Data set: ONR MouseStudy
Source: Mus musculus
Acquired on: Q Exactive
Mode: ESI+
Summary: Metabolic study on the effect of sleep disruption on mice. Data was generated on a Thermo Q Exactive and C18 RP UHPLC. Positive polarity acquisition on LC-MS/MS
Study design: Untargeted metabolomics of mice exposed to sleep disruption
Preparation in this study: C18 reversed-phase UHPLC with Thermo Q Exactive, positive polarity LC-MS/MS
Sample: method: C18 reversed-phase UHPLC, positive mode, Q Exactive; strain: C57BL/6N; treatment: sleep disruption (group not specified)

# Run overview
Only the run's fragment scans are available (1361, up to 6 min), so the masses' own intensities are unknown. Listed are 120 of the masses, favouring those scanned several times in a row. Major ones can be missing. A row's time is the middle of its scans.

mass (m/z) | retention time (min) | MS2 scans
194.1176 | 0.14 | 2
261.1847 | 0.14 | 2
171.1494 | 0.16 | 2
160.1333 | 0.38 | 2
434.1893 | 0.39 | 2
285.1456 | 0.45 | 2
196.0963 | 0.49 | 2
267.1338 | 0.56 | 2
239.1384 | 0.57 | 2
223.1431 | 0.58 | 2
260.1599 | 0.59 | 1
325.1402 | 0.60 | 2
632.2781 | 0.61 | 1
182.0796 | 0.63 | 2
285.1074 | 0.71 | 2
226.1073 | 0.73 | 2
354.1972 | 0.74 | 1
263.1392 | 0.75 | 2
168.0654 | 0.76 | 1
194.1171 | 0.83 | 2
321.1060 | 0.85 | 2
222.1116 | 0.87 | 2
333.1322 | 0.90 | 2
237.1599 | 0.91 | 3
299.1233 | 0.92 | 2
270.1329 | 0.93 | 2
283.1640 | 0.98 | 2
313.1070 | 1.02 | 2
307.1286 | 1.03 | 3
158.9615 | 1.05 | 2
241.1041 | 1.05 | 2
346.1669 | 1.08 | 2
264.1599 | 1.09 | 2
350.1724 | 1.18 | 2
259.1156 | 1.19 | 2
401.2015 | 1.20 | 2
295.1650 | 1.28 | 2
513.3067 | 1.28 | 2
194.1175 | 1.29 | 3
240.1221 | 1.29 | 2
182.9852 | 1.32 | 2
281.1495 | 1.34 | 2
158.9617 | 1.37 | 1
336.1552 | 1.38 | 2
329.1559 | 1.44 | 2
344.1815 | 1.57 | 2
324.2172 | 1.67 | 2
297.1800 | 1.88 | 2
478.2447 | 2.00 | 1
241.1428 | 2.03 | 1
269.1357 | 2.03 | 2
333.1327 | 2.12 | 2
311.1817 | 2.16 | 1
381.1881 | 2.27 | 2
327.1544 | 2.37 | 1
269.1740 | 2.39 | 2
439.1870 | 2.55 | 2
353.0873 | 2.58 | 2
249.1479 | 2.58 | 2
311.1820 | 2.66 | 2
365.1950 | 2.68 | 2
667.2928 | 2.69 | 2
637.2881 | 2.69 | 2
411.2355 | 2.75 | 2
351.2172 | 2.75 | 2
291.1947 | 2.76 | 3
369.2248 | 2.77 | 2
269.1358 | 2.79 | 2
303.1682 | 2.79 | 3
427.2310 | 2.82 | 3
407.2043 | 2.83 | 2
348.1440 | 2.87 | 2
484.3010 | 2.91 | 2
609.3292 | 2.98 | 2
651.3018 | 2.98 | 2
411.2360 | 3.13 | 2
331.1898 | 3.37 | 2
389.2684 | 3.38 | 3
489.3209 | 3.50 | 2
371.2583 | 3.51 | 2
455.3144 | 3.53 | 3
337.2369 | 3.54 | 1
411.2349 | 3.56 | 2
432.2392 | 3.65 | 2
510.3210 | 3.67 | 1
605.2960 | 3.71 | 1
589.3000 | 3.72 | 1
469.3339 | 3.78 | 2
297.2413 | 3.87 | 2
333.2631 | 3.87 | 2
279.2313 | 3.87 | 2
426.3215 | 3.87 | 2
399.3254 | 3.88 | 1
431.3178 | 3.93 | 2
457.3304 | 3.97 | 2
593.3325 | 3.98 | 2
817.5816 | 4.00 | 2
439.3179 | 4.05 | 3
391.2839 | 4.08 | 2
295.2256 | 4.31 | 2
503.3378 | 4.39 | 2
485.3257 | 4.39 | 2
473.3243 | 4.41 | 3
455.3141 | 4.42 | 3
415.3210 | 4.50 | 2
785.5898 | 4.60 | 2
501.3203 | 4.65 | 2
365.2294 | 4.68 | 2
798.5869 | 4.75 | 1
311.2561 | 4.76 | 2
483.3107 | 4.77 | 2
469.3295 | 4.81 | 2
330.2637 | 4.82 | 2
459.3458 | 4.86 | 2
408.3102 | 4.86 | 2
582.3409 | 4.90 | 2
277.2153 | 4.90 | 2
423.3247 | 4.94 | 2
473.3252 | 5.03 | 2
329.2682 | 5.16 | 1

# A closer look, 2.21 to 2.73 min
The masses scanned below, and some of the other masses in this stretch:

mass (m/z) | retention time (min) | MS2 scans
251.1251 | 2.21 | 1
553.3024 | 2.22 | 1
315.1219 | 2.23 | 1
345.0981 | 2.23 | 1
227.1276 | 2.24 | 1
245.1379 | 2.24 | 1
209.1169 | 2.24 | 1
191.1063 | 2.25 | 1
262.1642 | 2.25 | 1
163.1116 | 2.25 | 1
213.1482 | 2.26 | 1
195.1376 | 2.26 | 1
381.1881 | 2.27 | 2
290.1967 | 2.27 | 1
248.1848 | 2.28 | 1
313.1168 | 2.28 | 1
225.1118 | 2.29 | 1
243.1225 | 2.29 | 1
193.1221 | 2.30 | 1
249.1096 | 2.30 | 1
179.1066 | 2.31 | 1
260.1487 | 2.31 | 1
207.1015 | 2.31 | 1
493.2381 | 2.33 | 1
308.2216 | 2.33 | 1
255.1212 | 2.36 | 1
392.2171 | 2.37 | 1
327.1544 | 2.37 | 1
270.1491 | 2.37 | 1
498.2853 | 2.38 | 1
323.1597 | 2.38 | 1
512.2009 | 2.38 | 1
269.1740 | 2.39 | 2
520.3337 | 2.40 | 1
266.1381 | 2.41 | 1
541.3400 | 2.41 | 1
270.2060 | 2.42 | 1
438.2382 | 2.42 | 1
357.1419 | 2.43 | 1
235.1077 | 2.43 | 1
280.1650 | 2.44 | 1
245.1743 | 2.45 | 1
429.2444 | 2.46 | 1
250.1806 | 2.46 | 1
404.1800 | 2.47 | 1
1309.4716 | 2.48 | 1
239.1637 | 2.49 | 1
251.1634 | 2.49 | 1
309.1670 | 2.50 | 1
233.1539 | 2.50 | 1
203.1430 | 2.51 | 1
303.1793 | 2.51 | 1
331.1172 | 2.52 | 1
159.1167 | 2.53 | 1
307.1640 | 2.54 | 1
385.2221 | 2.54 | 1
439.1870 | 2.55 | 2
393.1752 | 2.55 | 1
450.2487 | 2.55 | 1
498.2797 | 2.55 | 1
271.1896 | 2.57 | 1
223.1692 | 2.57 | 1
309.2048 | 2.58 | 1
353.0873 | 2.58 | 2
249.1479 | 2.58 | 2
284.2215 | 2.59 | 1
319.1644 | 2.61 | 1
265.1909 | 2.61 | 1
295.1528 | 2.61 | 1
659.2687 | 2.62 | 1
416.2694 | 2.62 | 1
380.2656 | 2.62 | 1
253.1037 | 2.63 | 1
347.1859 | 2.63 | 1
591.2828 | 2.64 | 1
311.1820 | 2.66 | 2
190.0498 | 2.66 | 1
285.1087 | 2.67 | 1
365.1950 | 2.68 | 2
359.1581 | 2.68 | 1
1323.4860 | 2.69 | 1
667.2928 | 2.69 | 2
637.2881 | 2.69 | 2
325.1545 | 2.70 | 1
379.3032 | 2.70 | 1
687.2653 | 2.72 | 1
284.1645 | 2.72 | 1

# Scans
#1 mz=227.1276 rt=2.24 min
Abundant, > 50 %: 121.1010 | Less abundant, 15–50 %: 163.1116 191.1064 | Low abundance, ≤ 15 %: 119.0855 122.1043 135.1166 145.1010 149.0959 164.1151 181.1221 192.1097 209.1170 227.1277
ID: Composition C12H19O4+; not identified further.
Peaks: 227.1277 = C12H19O4+ (precursor); 209.1170 = C12H17O3+ loss of H2O; 191.1064 = C12H15O2+ loss of 2 H2O; 181.1221 = C11H17O2+ loss of CH2O2; 163.1116 = C11H15O+ loss of CH2O2 + H2O; 149.0959 = C10H13O+ loss of C2H6O3; 135.1166 = C10H15+ loss of C2H4O4; 119.0855 = C9H11+

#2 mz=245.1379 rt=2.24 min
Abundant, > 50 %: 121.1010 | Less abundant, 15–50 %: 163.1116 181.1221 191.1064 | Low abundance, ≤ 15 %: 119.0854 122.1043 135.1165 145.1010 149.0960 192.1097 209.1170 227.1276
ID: Ion C12H21O5+, likely [M+H]+ of C12H20O5; structure open.
Peaks: 227.1276 = C12H19O4+ loss of H2O; 209.1170 = C12H17O3+ loss of 2 H2O; 191.1064 = C12H15O2+ loss of 3 H2O; 181.1221 = C11H17O2+ loss of CH2O2 + H2O; 163.1116 = C11H15O+; 149.0960 = C10H13O+; 135.1165 = C10H15+; 119.0854 = C9H11+

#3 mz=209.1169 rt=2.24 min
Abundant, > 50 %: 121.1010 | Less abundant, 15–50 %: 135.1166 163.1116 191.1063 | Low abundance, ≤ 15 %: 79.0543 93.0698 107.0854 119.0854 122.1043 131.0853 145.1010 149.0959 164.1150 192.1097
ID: Appears at about the same time as scan 2, and together they fit one molecule, C12H20O5, as [M+H]+ there and [M+H-2H2O]+ here. The ion is then C12H17O3+.
Peaks: 191.1063 = C12H15O2+ loss of H2O; 163.1116 = C11H15O+ loss of CH2O2; 149.0959 = C10H13O+ loss of C2H4O2; 145.1010 = C11H13+ loss of CH2O2 + H2O; 135.1166 = C10H15+ loss of C2H2O3; 131.0853 = C10H11+ loss of C2H6O3; 119.0854 = C9H11+ loss of C3H6O3; 93.0698 = C7H9+; 79.0543 = C6H7+

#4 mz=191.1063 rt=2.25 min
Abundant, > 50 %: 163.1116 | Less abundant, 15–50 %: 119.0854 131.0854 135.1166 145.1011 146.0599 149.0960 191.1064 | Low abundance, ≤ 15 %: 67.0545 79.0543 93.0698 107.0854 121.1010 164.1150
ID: Composition C12H15O2+; not identified further.
Peaks: 191.1064 = C12H15O2+ (precursor); 163.1116 = C11H15O+ loss of CO; 149.0960 = C10H13O+ loss of C2H2O; 145.1011 = C11H13+ loss of CH2O2; 135.1166 = C10H15+ loss of C2O2; 131.0854 = C10H11+ loss of C2H4O2; 119.0854 = C9H11+ loss of C3H4O2; 107.0854 = C8H11+ loss of C4H4O2; 93.0698 = C7H9+ loss of C5H6O2; 79.0543 = C6H7+; 67.0545 = C5H7+

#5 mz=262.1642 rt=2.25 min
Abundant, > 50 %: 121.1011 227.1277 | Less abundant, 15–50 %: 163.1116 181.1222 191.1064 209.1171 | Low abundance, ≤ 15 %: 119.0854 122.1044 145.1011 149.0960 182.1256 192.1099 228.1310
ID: Elutes with scan 2, and the two masses fit one molecule, C12H20O5, as [M+H]+ there and [M+NH4]+ here. So this ion is probably C12H24NO5+.
Peaks: 227.1277 = C12H19O4+ loss of H2O + NH3; 209.1171 = C12H17O3+ loss of 2 H2O + NH3; 191.1064 = C12H15O2+; 181.1222 = C11H17O2+; 163.1116 = C11H15O+; 119.0854 = C9H11+

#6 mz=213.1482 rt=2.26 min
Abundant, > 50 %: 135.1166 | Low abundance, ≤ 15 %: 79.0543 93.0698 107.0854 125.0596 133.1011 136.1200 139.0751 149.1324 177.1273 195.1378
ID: Composition C12H21O3+; not identified further.
Peaks: 195.1378 = C12H19O2+ loss of H2O; 177.1273 = C12H17O+ loss of 2 H2O; 149.1324 = C11H17+ loss of CH2O2 + H2O; 135.1166 = C10H15+ loss of C2H6O3; 125.0596 = C7H9O2+ loss of C5H12O; 93.0698 = C7H9+; 79.0543 = C6H7+

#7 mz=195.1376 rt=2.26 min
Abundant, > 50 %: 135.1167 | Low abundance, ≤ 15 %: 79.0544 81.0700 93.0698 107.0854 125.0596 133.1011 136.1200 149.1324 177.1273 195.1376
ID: Composition C12H19O2+; not identified further.
Peaks: 195.1376 = C12H19O2+ (precursor); 177.1273 = C12H17O+ loss of H2O; 149.1324 = C11H17+ loss of CH2O2; 135.1167 = C10H15+ loss of C2H4O2; 125.0596 = C7H9O2+ loss of C5H10; 107.0854 = C8H11+ loss of C4H8O2; 93.0698 = C7H9+; 79.0544 = C6H7+

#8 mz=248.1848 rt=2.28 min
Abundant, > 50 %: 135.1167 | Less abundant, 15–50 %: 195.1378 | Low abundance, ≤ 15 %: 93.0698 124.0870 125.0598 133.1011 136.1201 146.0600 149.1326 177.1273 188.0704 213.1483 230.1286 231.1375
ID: Ion C12H26NO4+, likely [M+NH4]+ of C12H22O4; structure open.
Peaks: 213.1483 = C12H21O3+ loss of H2O + NH3; 195.1378 = C12H19O2+ loss of 2 H2O + NH3; 177.1273 = C12H17O+; 149.1326 = C11H17+; 135.1167 = C10H15+; 93.0698 = C7H9+

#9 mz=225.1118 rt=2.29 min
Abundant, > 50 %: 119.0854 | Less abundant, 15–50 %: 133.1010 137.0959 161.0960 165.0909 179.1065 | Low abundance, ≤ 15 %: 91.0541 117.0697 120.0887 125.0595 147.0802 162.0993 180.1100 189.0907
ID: Composition C12H17O4+; not identified further.
Peaks: 189.0907 = C12H13O2+ loss of 2 H2O; 179.1065 = C11H15O2+ loss of CH2O2; 165.0909 = C10H13O2+ loss of C2H4O2; 161.0960 = C11H13O+ loss of CH2O2 + H2O; 147.0802 = C10H11O+ loss of C2H6O3; 137.0959 = C9H13O+ loss of C3H4O3; 125.0595 = C7H9O2+; 119.0854 = C9H11+; 117.0697 = C9H9+; 91.0541 = C7H7+

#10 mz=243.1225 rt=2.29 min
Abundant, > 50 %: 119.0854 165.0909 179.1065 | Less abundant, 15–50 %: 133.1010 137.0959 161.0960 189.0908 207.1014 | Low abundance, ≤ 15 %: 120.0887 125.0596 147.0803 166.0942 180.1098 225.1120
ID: Composition C12H19O5+; not identified further.
Peaks: 225.1120 = C12H17O4+ loss of H2O; 207.1014 = C12H15O3+ loss of 2 H2O; 189.0908 = C12H13O2+ loss of 3 H2O; 179.1065 = C11H15O2+ loss of CH2O2 + H2O; 165.0909 = C10H13O2+ loss of C2H6O3; 161.0960 = C11H13O+; 147.0803 = C10H11O+; 137.0959 = C9H13O+; 125.0596 = C7H9O2+; 119.0854 = C9H11+

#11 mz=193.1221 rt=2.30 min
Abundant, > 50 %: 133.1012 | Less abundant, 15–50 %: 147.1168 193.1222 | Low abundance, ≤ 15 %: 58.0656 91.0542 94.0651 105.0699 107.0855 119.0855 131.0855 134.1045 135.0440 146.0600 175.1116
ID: Composition C12H17O2+; not identified further.
Chance of each structure for C12H16O2 [M+H]+: 0.22 CC(=O)OC1CC2CC1C1CC=CC21; 0.06 C=C(C)C1C=CC2(C)OC(=O)CC2C1; 0.72 not listed
Peaks: 193.1222 = C12H17O2+ (precursor); 175.1116 = C12H15O+ loss of H2O; 147.1168 = C11H15+ loss of CH2O2; 135.0440 = C8H7O2+ loss of C4H10; 131.0855 = C10H11+ loss of C2H6O2; 105.0699 = C8H9+ loss of C4H8O2; 91.0542 = C7H7+

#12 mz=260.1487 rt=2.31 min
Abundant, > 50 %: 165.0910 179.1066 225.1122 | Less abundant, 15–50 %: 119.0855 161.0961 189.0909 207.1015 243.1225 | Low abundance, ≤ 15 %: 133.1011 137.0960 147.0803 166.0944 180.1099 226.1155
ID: Ion C12H22NO5+, likely [M+NH4]+ of C12H18O5; structure open.
Peaks: 243.1225 = C12H19O5+ loss of NH3; 225.1122 = C12H17O4+ loss of H2O + NH3; 207.1015 = C12H15O3+ loss of 2 H2O + NH3; 189.0909 = C12H13O2+; 179.1066 = C11H15O2+; 165.0910 = C10H13O2+; 161.0961 = C11H13O+; 147.0803 = C10H11O+; 137.0960 = C9H13O+; 119.0855 = C9H11+

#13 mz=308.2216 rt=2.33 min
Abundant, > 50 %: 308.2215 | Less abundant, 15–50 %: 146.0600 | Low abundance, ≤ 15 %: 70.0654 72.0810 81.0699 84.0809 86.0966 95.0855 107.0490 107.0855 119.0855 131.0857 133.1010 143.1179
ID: Ion formula probably C18H30NO3+.
Peaks: 308.2215 = C18H30NO3+ (precursor); 146.0600 = C9H8NO+; 131.0857 = C10H11+; 119.0855 = C9H11+; 107.0855 = C8H11+; 107.0490 = C7H7O+; 95.0855 = C7H11+; 86.0966 = C5H12N+; 84.0809 = C5H10N+; 81.0699 = C6H9+; 72.0810 = C4H10N+; 70.0654 = C4H8N+

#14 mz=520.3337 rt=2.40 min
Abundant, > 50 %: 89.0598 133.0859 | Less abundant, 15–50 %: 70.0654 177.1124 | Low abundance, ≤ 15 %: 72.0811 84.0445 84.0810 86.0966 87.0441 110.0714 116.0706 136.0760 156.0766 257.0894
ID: Composition C22H50NO12+; not identified further. Class: Organooxygen compounds.
Peaks: 177.1124 = C8H17O4+; 89.0598 = C4H9O2+; 87.0441 = C4H7O2+

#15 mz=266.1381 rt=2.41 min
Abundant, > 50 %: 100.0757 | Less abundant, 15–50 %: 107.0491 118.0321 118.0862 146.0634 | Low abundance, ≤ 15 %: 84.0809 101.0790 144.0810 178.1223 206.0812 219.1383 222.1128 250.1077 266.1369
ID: Composition C14H20NO4+; not identified further.
Peaks: 266.1369 = C14H20NO4+ (precursor); 250.1077 = C13H16NO4+ loss of CH4; 222.1128 = C12H16NO3+ loss of C2H4O; 206.0812 = C11H12NO3+ loss of C3H8O; 178.1223 = C11H16NO+ loss of C3H4O3; 144.0810 = C10H10N+; 118.0862 = C5H12NO2+; 107.0491 = C7H7O+; 100.0757 = C5H10NO+; 84.0809 = C5H10N+

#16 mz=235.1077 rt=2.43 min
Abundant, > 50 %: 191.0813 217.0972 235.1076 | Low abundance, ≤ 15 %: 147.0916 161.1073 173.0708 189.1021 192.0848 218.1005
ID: Composition C12H15N2O3+; not identified further.
Peaks: 235.1076 = C12H15N2O3+ (precursor); 217.0972 = C12H13N2O2+ loss of H2O; 191.0813 = C10H11N2O2+ loss of C2H4O; 189.1021 = C11H13N2O+ loss of CH2O2; 173.0708 = C10H9N2O+ loss of C2H6O2; 161.1073 = C10H13N2+ loss of C2H2O3; 147.0916 = C9H11N2+ loss of C3H4O3

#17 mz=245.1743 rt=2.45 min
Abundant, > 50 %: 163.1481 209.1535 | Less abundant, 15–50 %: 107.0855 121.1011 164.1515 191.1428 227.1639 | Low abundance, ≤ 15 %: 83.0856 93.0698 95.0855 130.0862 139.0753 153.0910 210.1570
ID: Ion C13H25O4+, likely [M+H]+ of C13H24O4; structure open.
Peaks: 227.1639 = C13H23O3+ loss of H2O; 209.1535 = C13H21O2+ loss of 2 H2O; 191.1428 = C13H19O+ loss of 3 H2O; 163.1481 = C12H19+; 107.0855 = C8H11+; 95.0855 = C7H11+; 93.0698 = C7H9+; 83.0856 = C6H11+

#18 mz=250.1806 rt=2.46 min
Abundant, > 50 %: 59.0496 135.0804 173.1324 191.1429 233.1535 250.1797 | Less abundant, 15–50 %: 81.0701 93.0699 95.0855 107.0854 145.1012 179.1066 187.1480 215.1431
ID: Composition C15H24NO2+; not identified further.
Peaks: 250.1797 = C15H24NO2+ (precursor); 233.1535 = C15H21O2+ loss of NH3; 215.1431 = C15H19O+ loss of H2O + NH3; 191.1429 = C13H19O+ loss of C2H5NO; 187.1480 = C14H19+ loss of CH5NO2; 179.1066 = C11H15O2+ loss of C4H9N; 173.1324 = C13H17+ loss of C2H7NO2; 145.1012 = C11H13+; 135.0804 = C9H11O+; 107.0854 = C8H11+; 95.0855 = C7H11+; 93.0699 = C7H9+; 81.0701 = C6H9+; 59.0496 = C3H7O+

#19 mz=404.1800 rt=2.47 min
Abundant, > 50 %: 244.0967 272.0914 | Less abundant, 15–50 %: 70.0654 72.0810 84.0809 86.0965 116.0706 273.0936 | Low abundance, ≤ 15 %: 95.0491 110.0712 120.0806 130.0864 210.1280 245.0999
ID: Low-mass fragments fit 120.0806 C8H10N+, 116.0706 C5H10NO2+, 86.0965 C5H12N+, 84.0809 C5H10N+, 72.0810 C4H10N+, 70.0654 C4H8N+. Often a marker: 86.0965 (leucine or isoleucine immonium), 84.0809 (lysine or pipecolate immonium), 70.0654 (proline immonium); isomers are possible. Formula candidates: C20H26N3O6+ 0.13. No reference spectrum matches.

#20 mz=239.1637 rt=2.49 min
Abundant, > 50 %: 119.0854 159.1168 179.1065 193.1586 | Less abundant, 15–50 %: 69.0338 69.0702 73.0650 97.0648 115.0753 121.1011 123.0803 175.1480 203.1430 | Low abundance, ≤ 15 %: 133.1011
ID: Ion C14H23O3+, likely [M+H]+ of C14H22O3; structure open.
Peaks: 203.1430 = C14H19O+ loss of 2 H2O; 193.1586 = C13H21O+ loss of CH2O2; 179.1065 = C11H15O2+ loss of C3H8O; 175.1480 = C13H19+ loss of CH2O2 + H2O; 159.1168 = C12H15+; 123.0803 = C8H11O+; 119.0854 = C9H11+; 115.0753 = C6H11O2+; 97.0648 = C6H9O+; 73.0650 = C4H9O+; 69.0702 = C5H9+; 69.0338 = C4H5O+

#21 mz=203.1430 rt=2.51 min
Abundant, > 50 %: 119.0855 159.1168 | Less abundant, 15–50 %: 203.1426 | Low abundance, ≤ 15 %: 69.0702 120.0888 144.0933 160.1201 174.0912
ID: Comes out with scan 20, and together they fit one molecule, C14H22O3, as [M+H]+ there and [M+H-2H2O]+ here. That would make the ion C14H19O+.
Peaks: 203.1426 = C14H19O+ (precursor); 159.1168 = C12H15+ loss of C2H4O; 119.0855 = C9H11+ loss of C5H8O

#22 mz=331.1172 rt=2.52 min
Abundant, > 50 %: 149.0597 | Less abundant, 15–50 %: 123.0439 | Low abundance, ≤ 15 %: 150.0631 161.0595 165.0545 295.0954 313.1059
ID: Ion C18H19O6+, likely [M+H]+ of C18H18O6; structure open.
Chance of each structure for C18H18O6 [M+H]+: 0.13 3,4-bis[(3,4-dihydroxyphenyl)methyl]oxolan-2-one, O=C1OCC(Cc2ccc(O)c(O)c2)C1Cc1ccc(O)c(O)c1; 0.06 O=C1OCC(Cc2cc(O)cc(O)c2)C1Cc1cc(O)cc(O)c1 (in silico); 0.81 not listed
Peaks: 313.1059 = C18H17O5+ loss of H2O; 295.0954 = C18H15O4+ loss of 2 H2O; 165.0545 = C9H9O3+; 161.0595 = C10H9O2+; 149.0597 = C9H9O2+; 123.0439 = C7H7O2+

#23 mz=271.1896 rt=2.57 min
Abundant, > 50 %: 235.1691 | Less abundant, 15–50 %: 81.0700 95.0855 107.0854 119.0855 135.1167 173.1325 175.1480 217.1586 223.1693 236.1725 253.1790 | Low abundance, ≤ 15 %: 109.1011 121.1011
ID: Ion C15H27O4+, likely [M+H]+ of C15H26O4; structure open.
Chance of each structure for C15H26O4 [M+H]+: 0.05 CC1CCC2C(C)(C)CC(C)(CO)C2(O)C1C(=O)O; 0.05 CC1(CO)C(O)CCC2(C)C1CCCC21OCCO1; 0.90 not listed
Peaks: 253.1790 = C15H25O3+ loss of H2O; 235.1691 = C15H23O2+ loss of 2 H2O; 223.1693 = C14H23O2+ loss of CH4O2; 217.1586 = C15H21O+ loss of 3 H2O; 175.1480 = C13H19+; 173.1325 = C13H17+; 135.1167 = C10H15+; 119.0855 = C9H11+; 109.1011 = C8H13+; 107.0854 = C8H11+; 95.0855 = C7H11+; 81.0700 = C6H9+

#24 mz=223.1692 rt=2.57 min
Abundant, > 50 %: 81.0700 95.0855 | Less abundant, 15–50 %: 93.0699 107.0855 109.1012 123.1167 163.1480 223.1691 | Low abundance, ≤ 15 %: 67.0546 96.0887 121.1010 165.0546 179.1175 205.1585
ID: Composition C14H23O2+; not identified further.
Peaks: 223.1691 = C14H23O2+ (precursor); 205.1585 = C14H21O+ loss of H2O; 163.1480 = C12H19+ loss of C2H4O2; 123.1167 = C9H15+; 109.1012 = C8H13+; 107.0855 = C8H11+; 95.0855 = C7H11+; 93.0699 = C7H9+; 81.0700 = C6H9+; 67.0546 = C5H7+

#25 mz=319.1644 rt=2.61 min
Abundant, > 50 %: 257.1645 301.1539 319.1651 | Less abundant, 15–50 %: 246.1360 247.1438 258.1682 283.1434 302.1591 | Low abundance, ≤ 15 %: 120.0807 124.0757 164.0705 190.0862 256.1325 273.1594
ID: Ion C17H23N2O4+, likely [M+H]+ of C17H22N2O4; structure open.
Peaks: 319.1651 = C17H23N2O4+ (precursor); 301.1539 = C17H21N2O3+ loss of H2O; 283.1434 = C17H19N2O2+ loss of 2 H2O; 273.1594 = C16H21N2O2+ loss of CH2O2; 257.1645 = C16H21N2O+ loss of CH2O3; 256.1325 = C16H18NO2+ loss of CH5NO2; 247.1438 = C14H19N2O2+ loss of C3H4O2; 246.1360 = C14H18N2O2+•; 190.0862 = C11H12NO2+; 164.0705 = C9H10NO2+; 124.0757 = C7H10NO+; 120.0807 = C8H10N+

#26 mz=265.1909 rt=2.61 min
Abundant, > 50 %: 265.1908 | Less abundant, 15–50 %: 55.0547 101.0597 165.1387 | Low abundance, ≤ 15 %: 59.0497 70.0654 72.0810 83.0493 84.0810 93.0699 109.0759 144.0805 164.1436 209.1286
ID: Ion formula probably C15H25N2O2+.
Peaks: 265.1908 = C15H25N2O2+ (precursor); 209.1286 = C11H17N2O2+ loss of C4H8; 165.1387 = C10H17N2+; 164.1436 = C11H18N+; 144.0805 = C10H10N+; 109.0759 = C6H9N2+; 101.0597 = C5H9O2+; 93.0699 = C7H9+; 84.0810 = C5H10N+; 83.0493 = C5H7O+; 72.0810 = C4H10N+; 70.0654 = C4H8N+; 59.0497 = C3H7O+; 55.0547 = C4H7+

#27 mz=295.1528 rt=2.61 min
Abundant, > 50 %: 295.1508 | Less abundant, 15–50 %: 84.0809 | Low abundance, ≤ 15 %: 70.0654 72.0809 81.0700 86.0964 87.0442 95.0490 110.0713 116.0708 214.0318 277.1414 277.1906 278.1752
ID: Losses from the precursor: H2O to 277.1414. Low-mass fragments fit 116.0708 C5H10NO2+, 87.0442 C4H7O2+, 86.0964 C5H12N+, 84.0809 C5H10N+, 81.0700 C6H9+, 72.0809 C4H10N+, 70.0654 C4H8N+. Often a marker: 86.0964 (leucine or isoleucine immonium), 84.0809 (lysine or pipecolate immonium), 70.0654 (proline immonium); isomers are possible. Formula: undetermined. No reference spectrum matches.

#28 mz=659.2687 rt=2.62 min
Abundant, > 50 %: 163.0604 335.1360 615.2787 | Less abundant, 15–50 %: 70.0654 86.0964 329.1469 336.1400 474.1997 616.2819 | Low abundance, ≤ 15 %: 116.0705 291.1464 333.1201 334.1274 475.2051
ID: Ion formula probably C33H40N4NaO9+.
Peaks: 615.2787 = C32H40N4NaO7+ loss of CO2; 116.0705 = C5H10NO2+; 86.0964 = C5H12N+; 70.0654 = C4H8N+

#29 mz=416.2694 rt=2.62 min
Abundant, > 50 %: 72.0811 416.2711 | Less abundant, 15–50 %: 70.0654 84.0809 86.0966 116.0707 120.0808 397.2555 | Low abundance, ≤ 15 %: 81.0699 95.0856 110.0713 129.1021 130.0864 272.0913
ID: Low-mass fragments fit 120.0808 C8H10N+, 116.0707 C5H10NO2+, 95.0856 C7H11+, 86.0966 C5H12N+, 84.0809 C5H10N+, 81.0699 C6H9+, 72.0811 C4H10N+, 70.0654 C4H8N+. Often a marker: 120.0808 (phenylalanine immonium), 86.0966 (leucine or isoleucine immonium), 84.0809 (lysine or pipecolate immonium); isomers are possible. Formula: undetermined. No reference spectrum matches.

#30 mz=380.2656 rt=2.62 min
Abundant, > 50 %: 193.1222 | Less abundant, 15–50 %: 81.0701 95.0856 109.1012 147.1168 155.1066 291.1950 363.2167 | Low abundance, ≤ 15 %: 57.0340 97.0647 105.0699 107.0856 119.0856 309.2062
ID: Ion formula probably C18H38NO7+. A better scan would help confirm this.
Peaks: 309.2062 = C18H29O4+; 291.1950 = C18H27O3+; 193.1222 = C12H17O2+; 155.1066 = C9H15O2+; 147.1168 = C11H15+; 119.0856 = C9H11+; 109.1012 = C8H13+; 107.0856 = C8H11+; 105.0699 = C8H9+; 97.0647 = C6H9O+; 95.0856 = C7H11+; 81.0701 = C6H9+; 57.0340 = C3H5O+

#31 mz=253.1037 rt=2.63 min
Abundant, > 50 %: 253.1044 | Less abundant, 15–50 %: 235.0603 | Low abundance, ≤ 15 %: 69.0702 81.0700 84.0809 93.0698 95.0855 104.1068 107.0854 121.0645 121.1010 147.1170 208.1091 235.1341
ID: Low-mass fragments fit 107.0854 C8H11+, 95.0855 C7H11+, 93.0698 C7H9+, 81.0700 C6H9+, 69.0702 C5H9+. Formula: undetermined. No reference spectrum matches.

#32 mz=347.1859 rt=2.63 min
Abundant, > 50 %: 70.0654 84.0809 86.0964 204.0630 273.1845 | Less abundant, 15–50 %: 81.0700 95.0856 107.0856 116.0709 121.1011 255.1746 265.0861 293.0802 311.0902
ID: Losses from the precursor: C2H2O3 to 273.1845. Low-mass fragments fit 116.0709 C5H10NO2+, 107.0856 C8H11+, 95.0856 C7H11+, 86.0964 C5H12N+, 84.0809 C5H10N+, 81.0700 C6H9+, 70.0654 C4H8N+. Often a marker: 86.0964 (leucine or isoleucine immonium), 84.0809 (lysine or pipecolate immonium), 70.0654 (proline immonium); isomers are possible. Formula: undetermined. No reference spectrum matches.

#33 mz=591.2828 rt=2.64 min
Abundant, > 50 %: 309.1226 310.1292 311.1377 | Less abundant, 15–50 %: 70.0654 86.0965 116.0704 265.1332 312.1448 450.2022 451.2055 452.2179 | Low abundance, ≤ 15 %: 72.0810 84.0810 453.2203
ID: Low-mass fragments fit 116.0704 C5H10NO2+, 86.0965 C5H12N+, 84.0810 C5H10N+, 72.0810 C4H10N+, 70.0654 C4H8N+. Often a marker: 86.0965 (leucine or isoleucine immonium), 70.0654 (proline immonium); isomers are possible. Formula: undetermined. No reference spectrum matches.

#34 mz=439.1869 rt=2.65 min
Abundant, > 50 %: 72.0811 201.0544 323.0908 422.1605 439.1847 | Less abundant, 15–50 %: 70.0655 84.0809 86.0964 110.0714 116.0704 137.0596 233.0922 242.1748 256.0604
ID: Ion C24H27N2O6+, likely [M+H]+ of C24H26N2O6; structure open.
Peaks: 439.1847 = C24H27N2O6+ (precursor); 422.1605 = C24H24NO6+ loss of NH3; 323.0908 = C19H15O5+; 256.0604 = C14H10NO4+; 233.0922 = C12H13N2O3+; 201.0544 = C12H9O3+; 137.0596 = C8H9O2+; 116.0704 = C5H10NO2+; 86.0964 = C5H12N+; 84.0809 = C5H10N+; 72.0811 = C4H10N+; 70.0655 = C4H8N+

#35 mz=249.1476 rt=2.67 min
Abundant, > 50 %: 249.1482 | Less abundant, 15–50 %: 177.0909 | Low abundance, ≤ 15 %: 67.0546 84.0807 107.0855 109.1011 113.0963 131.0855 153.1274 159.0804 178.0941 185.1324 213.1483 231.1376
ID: Precursor ion composition C15H21O3+; no structure assigned.
Peaks: 249.1482 = C15H21O3+ (precursor); 231.1376 = C15H19O2+ loss of H2O; 185.1324 = C14H17+ loss of CH2O2 + H2O; 177.0909 = C11H13O2+ loss of C4H8O; 159.0804 = C11H11O+ loss of C4H10O2; 153.1274 = C10H17O+ loss of C5H4O2; 131.0855 = C10H11+; 113.0963 = C7H13O+; 109.1011 = C8H13+; 107.0855 = C8H11+; 67.0546 = C5H7+

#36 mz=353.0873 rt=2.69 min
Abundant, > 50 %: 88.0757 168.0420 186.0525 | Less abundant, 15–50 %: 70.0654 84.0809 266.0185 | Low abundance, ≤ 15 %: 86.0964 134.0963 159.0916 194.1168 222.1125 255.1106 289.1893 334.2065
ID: Likely metal adduct ion.

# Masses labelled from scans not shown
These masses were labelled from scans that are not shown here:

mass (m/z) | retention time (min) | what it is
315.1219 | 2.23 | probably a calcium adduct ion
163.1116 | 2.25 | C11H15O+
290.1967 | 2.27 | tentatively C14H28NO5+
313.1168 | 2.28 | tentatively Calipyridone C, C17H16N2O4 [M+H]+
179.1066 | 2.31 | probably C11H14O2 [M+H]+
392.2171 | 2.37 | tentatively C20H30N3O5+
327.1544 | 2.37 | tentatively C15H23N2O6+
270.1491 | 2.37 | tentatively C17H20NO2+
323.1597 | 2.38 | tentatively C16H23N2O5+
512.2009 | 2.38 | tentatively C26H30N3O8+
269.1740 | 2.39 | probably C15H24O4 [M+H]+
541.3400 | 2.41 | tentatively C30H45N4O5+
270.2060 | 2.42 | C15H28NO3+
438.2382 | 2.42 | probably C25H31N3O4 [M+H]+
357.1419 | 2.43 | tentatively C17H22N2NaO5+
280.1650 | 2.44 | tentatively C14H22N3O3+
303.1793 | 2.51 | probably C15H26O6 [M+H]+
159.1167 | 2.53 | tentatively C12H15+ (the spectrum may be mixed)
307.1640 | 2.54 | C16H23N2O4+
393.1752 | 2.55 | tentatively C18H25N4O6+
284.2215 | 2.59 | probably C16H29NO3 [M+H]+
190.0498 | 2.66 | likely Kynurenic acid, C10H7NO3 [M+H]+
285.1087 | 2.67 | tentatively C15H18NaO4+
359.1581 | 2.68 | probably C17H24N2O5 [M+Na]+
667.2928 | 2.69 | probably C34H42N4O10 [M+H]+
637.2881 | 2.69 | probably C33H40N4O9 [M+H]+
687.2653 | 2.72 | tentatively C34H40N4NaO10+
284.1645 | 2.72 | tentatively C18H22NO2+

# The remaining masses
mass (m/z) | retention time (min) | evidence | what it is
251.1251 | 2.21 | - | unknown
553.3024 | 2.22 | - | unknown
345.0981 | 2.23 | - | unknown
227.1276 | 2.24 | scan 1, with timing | probably [M+H-H2O]+ of the molecule that gives 245.1379 (C12H20O5)
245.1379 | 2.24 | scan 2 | probably C12H20O5 [M+H]+
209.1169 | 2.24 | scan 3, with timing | probably [M+H-2H2O]+ of the molecule that gives 245.1379 (C12H20O5)
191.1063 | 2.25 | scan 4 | C12H15O2+
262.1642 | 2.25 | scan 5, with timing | probably [M+NH4]+ of the molecule that gives 245.1379 (C12H20O5)
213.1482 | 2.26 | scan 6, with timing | probably [M+H-H2O]+ of the molecule that gives 248.1848 (C12H22O4)
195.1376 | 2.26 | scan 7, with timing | probably [M+H-2H2O]+ of the molecule that gives 248.1848 (C12H22O4)
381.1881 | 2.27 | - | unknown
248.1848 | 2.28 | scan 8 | probably C12H22O4 [M+NH4]+
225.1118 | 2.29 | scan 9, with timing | probably [M+H-H2O]+ of the molecule that gives 260.1487 (C12H18O5)
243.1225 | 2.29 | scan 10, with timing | probably [M+H]+ of the molecule that gives 260.1487 (C12H18O5)
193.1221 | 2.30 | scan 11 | C12H17O2+
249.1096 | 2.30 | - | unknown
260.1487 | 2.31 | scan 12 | probably C12H18O5 [M+NH4]+
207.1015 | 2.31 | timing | probably [M+H-2H2O]+ of the molecule that gives 260.1487 (C12H18O5)
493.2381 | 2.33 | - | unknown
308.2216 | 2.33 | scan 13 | tentatively C18H30NO3+
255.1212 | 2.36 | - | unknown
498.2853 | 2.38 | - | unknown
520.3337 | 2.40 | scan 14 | C22H50NO12+
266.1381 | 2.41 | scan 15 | C14H20NO4+
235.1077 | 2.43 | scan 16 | C12H15N2O3+
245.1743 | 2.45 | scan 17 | probably C13H24O4 [M+H]+
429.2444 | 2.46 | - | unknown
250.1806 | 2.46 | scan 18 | C15H24NO2+
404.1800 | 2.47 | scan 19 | unknown
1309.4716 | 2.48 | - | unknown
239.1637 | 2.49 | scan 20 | probably C14H22O3 [M+H]+
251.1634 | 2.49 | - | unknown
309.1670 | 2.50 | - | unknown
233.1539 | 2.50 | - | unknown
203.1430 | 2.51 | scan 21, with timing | probably [M+H-2H2O]+ of the molecule that gives 239.1637 (C14H22O3)
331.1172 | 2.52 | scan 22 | probably C18H18O6 [M+H]+
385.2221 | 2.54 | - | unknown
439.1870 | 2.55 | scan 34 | probably C24H26N2O6 [M+H]+
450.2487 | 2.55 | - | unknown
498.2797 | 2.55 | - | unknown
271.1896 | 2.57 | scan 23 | probably C15H26O4 [M+H]+
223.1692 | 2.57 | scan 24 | C14H23O2+
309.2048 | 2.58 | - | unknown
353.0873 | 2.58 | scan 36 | probably a metal adduct ion
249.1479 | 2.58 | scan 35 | C15H21O3+
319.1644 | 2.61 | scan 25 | probably C17H22N2O4 [M+H]+
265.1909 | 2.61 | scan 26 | tentatively C15H25N2O2+
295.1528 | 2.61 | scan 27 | unknown
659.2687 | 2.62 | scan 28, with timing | probably [M+Na]+ of the molecule that gives 637.2881 (C33H40N4O9)
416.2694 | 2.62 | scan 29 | unknown
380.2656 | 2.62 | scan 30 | tentatively C18H38NO7+
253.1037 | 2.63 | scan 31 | unknown
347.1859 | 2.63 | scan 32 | unknown
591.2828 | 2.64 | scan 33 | unknown
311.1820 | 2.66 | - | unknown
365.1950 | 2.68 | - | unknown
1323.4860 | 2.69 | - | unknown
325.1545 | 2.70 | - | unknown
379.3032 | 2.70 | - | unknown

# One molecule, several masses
- At 2.24 min, 4 masses probably come from one molecule, C12H20O5: 245.1379 [M+H]+, 262.1642 [M+NH4]+, 227.1276 [M+H-H2O]+ and 209.1169 [M+H-2H2O]+.
- At 2.28 min, 3 masses probably come from one molecule, C12H22O4: 248.1848 [M+NH4]+, 213.1482 [M+H-H2O]+ and 195.1376 [M+H-2H2O]+.
- At 2.31 min, 4 masses probably come from one molecule, C12H18O5: 260.1487 [M+NH4]+, 243.1225 [M+H]+, 225.1118 [M+H-H2O]+ and 207.1015 [M+H-2H2O]+.
- At 2.49 min, 2 masses probably come from one molecule, C14H22O3: 239.1637 [M+H]+ and 203.1430 [M+H-2H2O]+.
- At 2.69 min, 2 masses probably come from one molecule, C33H40N4O9: 637.2881 [M+H]+ and 659.2687 [M+Na]+.